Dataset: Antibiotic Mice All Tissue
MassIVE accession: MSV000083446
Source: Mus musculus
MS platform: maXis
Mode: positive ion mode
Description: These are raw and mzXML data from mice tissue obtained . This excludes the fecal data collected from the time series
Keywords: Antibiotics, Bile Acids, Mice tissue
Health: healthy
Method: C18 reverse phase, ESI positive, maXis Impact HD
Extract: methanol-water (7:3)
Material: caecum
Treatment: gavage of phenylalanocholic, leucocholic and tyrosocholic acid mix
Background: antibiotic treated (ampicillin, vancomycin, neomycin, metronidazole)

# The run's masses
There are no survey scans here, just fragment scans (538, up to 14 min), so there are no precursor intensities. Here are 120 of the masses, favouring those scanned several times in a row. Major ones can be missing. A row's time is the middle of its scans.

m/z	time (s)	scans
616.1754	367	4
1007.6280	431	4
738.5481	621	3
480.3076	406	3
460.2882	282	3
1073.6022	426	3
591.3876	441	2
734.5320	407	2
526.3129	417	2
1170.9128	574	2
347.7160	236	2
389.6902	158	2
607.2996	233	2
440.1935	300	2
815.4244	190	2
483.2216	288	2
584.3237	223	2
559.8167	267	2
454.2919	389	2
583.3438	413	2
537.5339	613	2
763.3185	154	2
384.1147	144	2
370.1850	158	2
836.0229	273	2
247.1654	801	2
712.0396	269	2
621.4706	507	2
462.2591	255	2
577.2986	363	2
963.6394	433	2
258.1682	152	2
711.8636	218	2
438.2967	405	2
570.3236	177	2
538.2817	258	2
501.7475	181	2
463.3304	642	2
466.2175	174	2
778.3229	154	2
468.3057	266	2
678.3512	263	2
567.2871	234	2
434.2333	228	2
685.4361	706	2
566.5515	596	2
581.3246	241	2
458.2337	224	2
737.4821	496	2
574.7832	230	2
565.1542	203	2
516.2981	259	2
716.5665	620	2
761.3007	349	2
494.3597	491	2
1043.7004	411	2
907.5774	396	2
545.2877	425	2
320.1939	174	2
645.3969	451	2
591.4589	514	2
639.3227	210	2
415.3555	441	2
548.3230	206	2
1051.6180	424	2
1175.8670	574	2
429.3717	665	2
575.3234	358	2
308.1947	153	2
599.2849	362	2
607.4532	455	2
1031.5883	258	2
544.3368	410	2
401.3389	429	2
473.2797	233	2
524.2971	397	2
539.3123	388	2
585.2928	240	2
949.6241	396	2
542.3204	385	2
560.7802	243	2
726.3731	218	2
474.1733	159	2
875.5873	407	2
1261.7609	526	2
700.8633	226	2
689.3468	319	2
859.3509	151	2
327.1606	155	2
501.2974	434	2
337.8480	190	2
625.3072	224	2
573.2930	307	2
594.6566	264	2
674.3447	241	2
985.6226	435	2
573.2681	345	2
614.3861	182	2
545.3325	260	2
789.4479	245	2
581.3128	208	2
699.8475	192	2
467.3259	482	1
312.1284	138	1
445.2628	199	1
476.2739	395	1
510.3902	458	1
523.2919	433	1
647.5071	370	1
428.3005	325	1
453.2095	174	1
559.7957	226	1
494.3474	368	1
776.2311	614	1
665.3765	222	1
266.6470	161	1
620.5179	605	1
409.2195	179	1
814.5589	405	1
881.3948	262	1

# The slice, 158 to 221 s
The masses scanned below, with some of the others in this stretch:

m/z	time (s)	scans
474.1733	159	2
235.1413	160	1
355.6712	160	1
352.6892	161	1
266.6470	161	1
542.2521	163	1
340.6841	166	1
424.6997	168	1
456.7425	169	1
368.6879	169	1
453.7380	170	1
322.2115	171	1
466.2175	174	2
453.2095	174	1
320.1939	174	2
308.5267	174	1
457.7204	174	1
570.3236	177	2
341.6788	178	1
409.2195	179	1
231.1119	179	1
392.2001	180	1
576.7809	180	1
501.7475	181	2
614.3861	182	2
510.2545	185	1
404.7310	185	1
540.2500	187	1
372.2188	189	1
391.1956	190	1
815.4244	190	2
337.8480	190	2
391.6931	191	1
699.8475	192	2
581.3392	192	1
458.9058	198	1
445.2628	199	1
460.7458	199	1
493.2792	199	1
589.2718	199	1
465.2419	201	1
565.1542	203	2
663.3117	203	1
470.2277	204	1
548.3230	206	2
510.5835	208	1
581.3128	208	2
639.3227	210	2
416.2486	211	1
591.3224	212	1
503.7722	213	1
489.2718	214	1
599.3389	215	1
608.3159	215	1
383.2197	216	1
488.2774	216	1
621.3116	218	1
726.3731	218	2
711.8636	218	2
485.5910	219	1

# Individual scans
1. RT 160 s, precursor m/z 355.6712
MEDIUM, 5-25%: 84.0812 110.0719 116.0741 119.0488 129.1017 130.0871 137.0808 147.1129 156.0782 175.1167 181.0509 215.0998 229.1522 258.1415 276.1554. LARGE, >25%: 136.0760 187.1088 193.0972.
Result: By mass alone: 136.0760 C8H10NO+, 84.0812 C5H10N+. Often a marker: 136.0760 (tyrosine immonium); isomers are possible.

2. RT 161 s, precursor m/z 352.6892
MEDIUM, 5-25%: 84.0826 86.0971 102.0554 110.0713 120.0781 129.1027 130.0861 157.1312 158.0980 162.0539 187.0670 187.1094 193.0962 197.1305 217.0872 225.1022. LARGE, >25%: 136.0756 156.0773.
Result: By mass alone: 136.0756 C8H10NO+, 130.0861 C6H12NO2+, 129.1027 C6H13N2O+, 102.0554 C4H8NO2+. Often a marker: 136.0756 (tyrosine immonium); isomers are possible.

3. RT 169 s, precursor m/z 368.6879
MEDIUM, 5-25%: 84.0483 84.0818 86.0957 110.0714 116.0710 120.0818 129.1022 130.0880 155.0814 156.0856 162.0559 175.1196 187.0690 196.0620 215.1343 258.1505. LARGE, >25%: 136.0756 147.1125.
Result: By mass alone: 155.0814 C7H11N2O2+, 147.1125 C6H15N2O2+, 136.0756 C8H10NO+, 129.1022 C6H13N2O+, 116.0710 C5H10NO2+, 86.0957 C5H12N+. Often a marker: 136.0756 (tyrosine immonium), 86.0957 (leucine or isoleucine immonium); isomers are possible.

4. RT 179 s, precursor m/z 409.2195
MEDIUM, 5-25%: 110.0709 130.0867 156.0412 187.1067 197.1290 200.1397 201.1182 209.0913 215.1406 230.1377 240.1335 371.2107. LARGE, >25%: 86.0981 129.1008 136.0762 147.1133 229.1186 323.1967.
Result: By mass alone: 130.0867 C6H12NO2+, 110.0709 C5H8N3+. Often a marker: 110.0709 (histidine immonium); isomers are possible.

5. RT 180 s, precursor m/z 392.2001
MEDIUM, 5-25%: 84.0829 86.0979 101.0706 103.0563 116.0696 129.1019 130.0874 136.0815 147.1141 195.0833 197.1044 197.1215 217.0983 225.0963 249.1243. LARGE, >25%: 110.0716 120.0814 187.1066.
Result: By mass alone: 129.1019 C6H13N2O+, 116.0696 C5H10NO2+, 101.0706 C4H9N2O+.

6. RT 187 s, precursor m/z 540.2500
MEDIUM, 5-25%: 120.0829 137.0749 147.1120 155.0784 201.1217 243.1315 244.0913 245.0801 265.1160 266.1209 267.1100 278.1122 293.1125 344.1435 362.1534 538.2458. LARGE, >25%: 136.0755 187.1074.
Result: By mass alone: 147.1120 C6H15N2O2+, 136.0755 C8H10NO+. Often a marker: 136.0755 (tyrosine immonium); isomers are possible. Tentative formulas, best first: C20H38N5O12+, score 0.15.

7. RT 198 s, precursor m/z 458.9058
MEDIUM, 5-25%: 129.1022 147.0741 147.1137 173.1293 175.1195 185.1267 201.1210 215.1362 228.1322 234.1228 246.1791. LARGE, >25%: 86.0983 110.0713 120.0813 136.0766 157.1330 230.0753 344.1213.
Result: By mass alone: 129.1022 C6H13N2O+.

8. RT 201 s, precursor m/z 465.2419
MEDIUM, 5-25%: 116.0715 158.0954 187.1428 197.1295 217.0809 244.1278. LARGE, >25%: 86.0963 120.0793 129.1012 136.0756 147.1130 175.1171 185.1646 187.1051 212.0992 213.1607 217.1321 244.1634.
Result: By mass alone: 158.0954 C11H12N+, 136.0756 C8H10NO+, 86.0963 C5H12N+. Often a marker: 136.0756 (tyrosine immonium), 86.0963 (leucine or isoleucine immonium); isomers are possible.

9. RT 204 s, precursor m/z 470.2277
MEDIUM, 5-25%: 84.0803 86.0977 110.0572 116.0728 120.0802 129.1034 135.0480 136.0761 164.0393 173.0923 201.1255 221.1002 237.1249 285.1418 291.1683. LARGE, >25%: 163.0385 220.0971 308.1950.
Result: [M+H]+ of C25H31N3O6; best candidate, uncertain: Di-caffeoyl-spermidine, O=C(C=Cc1ccc(O)c(O)c1)NCCCCNCCCNC(=O)C=Cc1ccc(O)c(O)c1. (p = 0.55).
Assigned peaks: 84.0803 C5H10N+ | 136.0761 C8H10NO+ | 163.0385 C9H7O3+ | 173.0923 C7H13N2O3+ | 220.0971 C12H14NO3+ | 237.1249 C15H15N3+• | 291.1683 C16H23N2O3+ | 308.1950 C16H26N3O3+
Chance of each structure for C25H31N3O6 [M+H]+: 0.55 Di-caffeoyl-spermidine, O=C(C=Cc1ccc(O)c(O)c1)NCCCCNCCCNC(=O)C=Cc1ccc(O)c(O)c1 | 0.15 NCCCCN(CCCNC(=O)C=Cc1ccc(O)c(O)c1)C(=O)C=Cc1ccc(O)c(O)c1 | 0.07 NCCCN(CCCCNC(=O)C=Cc1ccc(O)c(O)c1)C(=O)C=Cc1ccc(O)c(O)c1 | 0.07 NCCCCNCCCN(C(=O)C=Cc1ccc(O)c(O)c1)C(=O)C=Cc1ccc(O)c(O)c1 | 0.16 none of these

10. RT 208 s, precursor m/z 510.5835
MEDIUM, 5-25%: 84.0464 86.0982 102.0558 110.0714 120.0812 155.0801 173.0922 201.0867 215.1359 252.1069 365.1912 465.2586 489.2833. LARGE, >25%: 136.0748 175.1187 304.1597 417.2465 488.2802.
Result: Unassigned.

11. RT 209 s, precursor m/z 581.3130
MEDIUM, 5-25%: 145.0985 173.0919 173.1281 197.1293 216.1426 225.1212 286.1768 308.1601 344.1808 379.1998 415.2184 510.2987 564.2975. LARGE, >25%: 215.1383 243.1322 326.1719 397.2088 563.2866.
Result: By mass alone: 173.1281 C8H17N2O2+, 173.0919 C7H13N2O3+.

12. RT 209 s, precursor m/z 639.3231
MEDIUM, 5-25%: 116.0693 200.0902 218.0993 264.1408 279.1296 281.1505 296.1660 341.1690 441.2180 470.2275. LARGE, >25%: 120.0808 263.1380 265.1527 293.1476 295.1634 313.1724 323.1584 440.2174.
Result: Best ion formula, uncertain: C30H47N4O11+. (p = 0.64).
Assigned peaks: 263.1380 C14H19N2O3+ | 265.1527 C14H21N2O3+ | 279.1296 C9H19N4O6+ | 293.1476 C15H21N2O4+ | 295.1634 C15H23N2O4+ | 323.1584 C16H23N2O5+ | 341.1690 C16H25N2O6+ | 440.2174 C26H32O6+• | 470.2275 C27H34O7+•
Chance of each structure for C30H46N4O11 [M+H]+: 0.14 CC(C)CC(NC(=O)C(NCC(=O)C(O)C(O)C(O)CO)C(C)O)C(=O)NC(Cc1ccccc1)C(=O)N1CCCC1C(=O)O (in silico) | 0.86 none of these

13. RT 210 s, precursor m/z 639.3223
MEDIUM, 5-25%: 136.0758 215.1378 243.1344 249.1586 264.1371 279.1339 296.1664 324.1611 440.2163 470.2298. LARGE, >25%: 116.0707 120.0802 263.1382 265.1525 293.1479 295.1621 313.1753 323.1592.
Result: Best ion formula, uncertain: C30H47N4O11+. A better scan would help confirm this. (p = 0.69).
Assigned peaks: 116.0707 C5H10NO2+ | 136.0758 C8H10NO+ | 215.1378 C10H19N2O3+ | 243.1344 C11H19N2O4+ | 249.1586 C14H21N2O2+ | 263.1382 C14H19N2O3+ | 264.1371 C18H18NO+ | 279.1339 C14H19N2O4+ | 293.1479 C15H21N2O4+ | 313.1753 C15H25N2O5+ | 323.1592 C16H23N2O5+ | 470.2298 C27H34O7+•
Chance of each structure for C30H46N4O11 [M+H]+: 0.07 CC(C)CC(NC(=O)C(NCC(=O)C(O)C(O)C(O)CO)C(C)O)C(=O)NC(Cc1ccccc1)C(=O)N1CCCC1C(=O)O (in silico) | 0.04 CCC(C)C(NC(=O)C(NCC(=O)C(O)C(O)C(O)CO)C(C)O)C(=O)NC(Cc1ccccc1)C(=O)N1CCCC1C(=O)O (in silico) | 0.89 none of these

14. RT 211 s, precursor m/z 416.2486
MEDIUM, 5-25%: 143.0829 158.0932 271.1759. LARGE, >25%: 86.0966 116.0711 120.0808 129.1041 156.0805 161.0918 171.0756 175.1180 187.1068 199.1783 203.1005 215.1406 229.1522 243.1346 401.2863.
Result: Best ion formula, uncertain: C18H34N5O6+. The call may need more than this one scan. (p = 0.57).
Assigned peaks: 86.0966 C5H12N+ | 116.0711 C5H10NO2+ | 156.0805 C11H10N+ | 161.0918 C6H13N2O3+ | 171.0756 C7H11N2O3+ | 175.1180 C6H15N4O2+ | 187.1068 C8H15N2O3+ | 215.1406 C13H17N3+• | 271.1759 C12H23N4O3+

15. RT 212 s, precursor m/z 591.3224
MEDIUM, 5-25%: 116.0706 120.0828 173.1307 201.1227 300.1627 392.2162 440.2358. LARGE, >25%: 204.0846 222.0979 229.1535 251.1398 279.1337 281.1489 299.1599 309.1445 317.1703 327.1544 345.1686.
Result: Ion C26H47N4O11+, likely [M+H]+ of C26H46N4O11; structure open. (p = 0.73).
Assigned peaks: 116.0706 C5H10NO2+ | 201.1227 C9H17N2O3+ | 229.1535 C11H21N2O3+ | 279.1337 C14H19N2O4+ | 281.1489 C14H21N2O4+ | 299.1599 C14H23N2O5+ | 309.1445 C15H21N2O5+ | 317.1703 C14H25N2O6+ | 327.1544 C15H23N2O6+

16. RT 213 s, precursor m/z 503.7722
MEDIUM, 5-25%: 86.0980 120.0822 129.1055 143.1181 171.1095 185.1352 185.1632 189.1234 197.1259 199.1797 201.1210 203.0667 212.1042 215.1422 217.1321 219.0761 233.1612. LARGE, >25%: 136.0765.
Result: By mass alone: 143.1181 C7H15N2O+.

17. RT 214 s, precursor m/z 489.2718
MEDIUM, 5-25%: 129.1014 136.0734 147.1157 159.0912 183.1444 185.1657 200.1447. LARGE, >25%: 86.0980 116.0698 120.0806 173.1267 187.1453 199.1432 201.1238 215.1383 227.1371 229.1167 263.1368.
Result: Best ion formula, uncertain: C25H37N4O6+. A better scan would help confirm this. (p = 0.71).
Assigned peaks: 116.0698 C5H10NO2+ | 129.1014 C6H13N2O+ | 147.1157 C11H15+ | 159.0912 C10H11N2+ | 199.1432 C10H19N2O2+ | 201.1238 C9H17N2O3+ | 215.1383 C10H19N2O3+ | 229.1167 C10H17N2O4+

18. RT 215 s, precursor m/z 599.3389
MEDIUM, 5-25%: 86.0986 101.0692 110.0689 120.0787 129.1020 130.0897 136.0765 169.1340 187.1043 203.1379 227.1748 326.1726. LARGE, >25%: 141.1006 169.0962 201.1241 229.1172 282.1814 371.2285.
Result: Ion C27H47N6O9+, likely [M+H]+ of C27H46N6O9; structure open. A better scan would help confirm this. (p = 0.90).
Assigned peaks: 129.1020 C6H13N2O+ | 169.0962 C8H13N2O2+ | 169.1340 C9H17N2O+ | 203.1379 C9H19N2O3+ | 227.1748 C12H23N2O2+ | 229.1172 C10H17N2O4+ | 282.1814 C14H24N3O3+

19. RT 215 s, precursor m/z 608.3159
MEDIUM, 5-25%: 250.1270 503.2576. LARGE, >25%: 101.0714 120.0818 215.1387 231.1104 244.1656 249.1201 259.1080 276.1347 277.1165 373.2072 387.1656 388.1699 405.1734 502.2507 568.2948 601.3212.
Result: By mass alone: 101.0714 C4H9N2O+.

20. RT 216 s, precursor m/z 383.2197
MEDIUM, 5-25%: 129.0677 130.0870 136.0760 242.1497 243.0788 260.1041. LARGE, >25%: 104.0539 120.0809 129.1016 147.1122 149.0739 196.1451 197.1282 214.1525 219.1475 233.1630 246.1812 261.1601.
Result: By mass alone: 147.1122 C6H15N2O2+, 136.0760 C8H10NO+.

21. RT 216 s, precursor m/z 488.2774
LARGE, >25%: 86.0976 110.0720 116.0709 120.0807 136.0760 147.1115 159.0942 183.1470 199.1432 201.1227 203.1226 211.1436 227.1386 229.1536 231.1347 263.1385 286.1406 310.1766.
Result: By mass alone: 136.0760 C8H10NO+, 116.0709 C5H10NO2+. Often a marker: 136.0760 (tyrosine immonium); isomers are possible.

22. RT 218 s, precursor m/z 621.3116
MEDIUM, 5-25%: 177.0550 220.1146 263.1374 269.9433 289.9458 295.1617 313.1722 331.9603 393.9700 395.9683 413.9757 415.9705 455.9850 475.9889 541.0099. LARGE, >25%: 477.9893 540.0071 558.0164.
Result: Best ion formula, uncertain: C30H45N4O10+. This ion alone may not settle the call. Some main peaks are unassigned, so the spectrum may be mixed.

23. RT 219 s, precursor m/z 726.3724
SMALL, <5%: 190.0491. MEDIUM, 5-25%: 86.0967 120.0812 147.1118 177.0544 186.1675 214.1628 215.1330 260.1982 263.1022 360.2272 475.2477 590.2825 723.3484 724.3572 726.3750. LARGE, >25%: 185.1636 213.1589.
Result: By mass alone: 147.1118 C6H15N2O2+, 86.0967 C5H12N+.

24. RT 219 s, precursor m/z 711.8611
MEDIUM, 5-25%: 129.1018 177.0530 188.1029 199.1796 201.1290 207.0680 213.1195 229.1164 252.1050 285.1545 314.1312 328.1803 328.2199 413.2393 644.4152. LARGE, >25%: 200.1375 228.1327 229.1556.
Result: Unassigned.

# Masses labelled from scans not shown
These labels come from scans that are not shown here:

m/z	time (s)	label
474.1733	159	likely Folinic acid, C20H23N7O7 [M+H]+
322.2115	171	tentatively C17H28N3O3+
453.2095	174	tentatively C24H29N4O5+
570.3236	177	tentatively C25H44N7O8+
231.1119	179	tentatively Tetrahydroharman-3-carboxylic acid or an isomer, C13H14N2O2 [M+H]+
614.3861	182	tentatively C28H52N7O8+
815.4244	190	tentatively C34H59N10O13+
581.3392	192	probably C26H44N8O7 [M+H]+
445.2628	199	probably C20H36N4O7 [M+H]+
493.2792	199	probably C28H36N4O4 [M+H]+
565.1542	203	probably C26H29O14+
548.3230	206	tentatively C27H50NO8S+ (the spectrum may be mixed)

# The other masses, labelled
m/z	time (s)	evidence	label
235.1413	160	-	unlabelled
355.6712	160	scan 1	unlabelled
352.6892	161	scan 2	unlabelled
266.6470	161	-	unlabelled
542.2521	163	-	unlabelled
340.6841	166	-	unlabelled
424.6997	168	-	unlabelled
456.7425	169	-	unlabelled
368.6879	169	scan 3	unlabelled
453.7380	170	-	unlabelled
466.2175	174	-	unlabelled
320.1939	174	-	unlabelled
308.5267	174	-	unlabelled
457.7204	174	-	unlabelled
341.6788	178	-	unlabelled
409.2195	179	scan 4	unlabelled
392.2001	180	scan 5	unlabelled
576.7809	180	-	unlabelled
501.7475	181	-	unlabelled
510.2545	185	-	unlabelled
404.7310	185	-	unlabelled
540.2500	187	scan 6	unlabelled
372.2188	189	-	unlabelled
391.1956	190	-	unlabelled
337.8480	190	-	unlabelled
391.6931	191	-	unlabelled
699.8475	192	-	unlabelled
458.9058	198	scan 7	unlabelled
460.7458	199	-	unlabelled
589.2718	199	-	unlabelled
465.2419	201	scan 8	unlabelled
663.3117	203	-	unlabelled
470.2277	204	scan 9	tentatively Di-caffeoyl-spermidine, C25H31N3O6 [M+H]+
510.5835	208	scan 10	unlabelled
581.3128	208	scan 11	unlabelled
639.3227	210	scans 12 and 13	tentatively C30H47N4O11+
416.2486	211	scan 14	tentatively C18H34N5O6+
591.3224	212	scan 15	probably C26H46N4O11 [M+H]+
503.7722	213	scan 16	unlabelled
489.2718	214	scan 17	tentatively C25H37N4O6+
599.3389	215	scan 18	probably C27H46N6O9 [M+H]+
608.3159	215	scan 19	unlabelled
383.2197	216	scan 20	unlabelled
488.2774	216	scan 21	unlabelled
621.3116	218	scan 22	tentatively C30H45N4O10+ (the spectrum may be mixed)
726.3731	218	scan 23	unlabelled
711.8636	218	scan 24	unlabelled
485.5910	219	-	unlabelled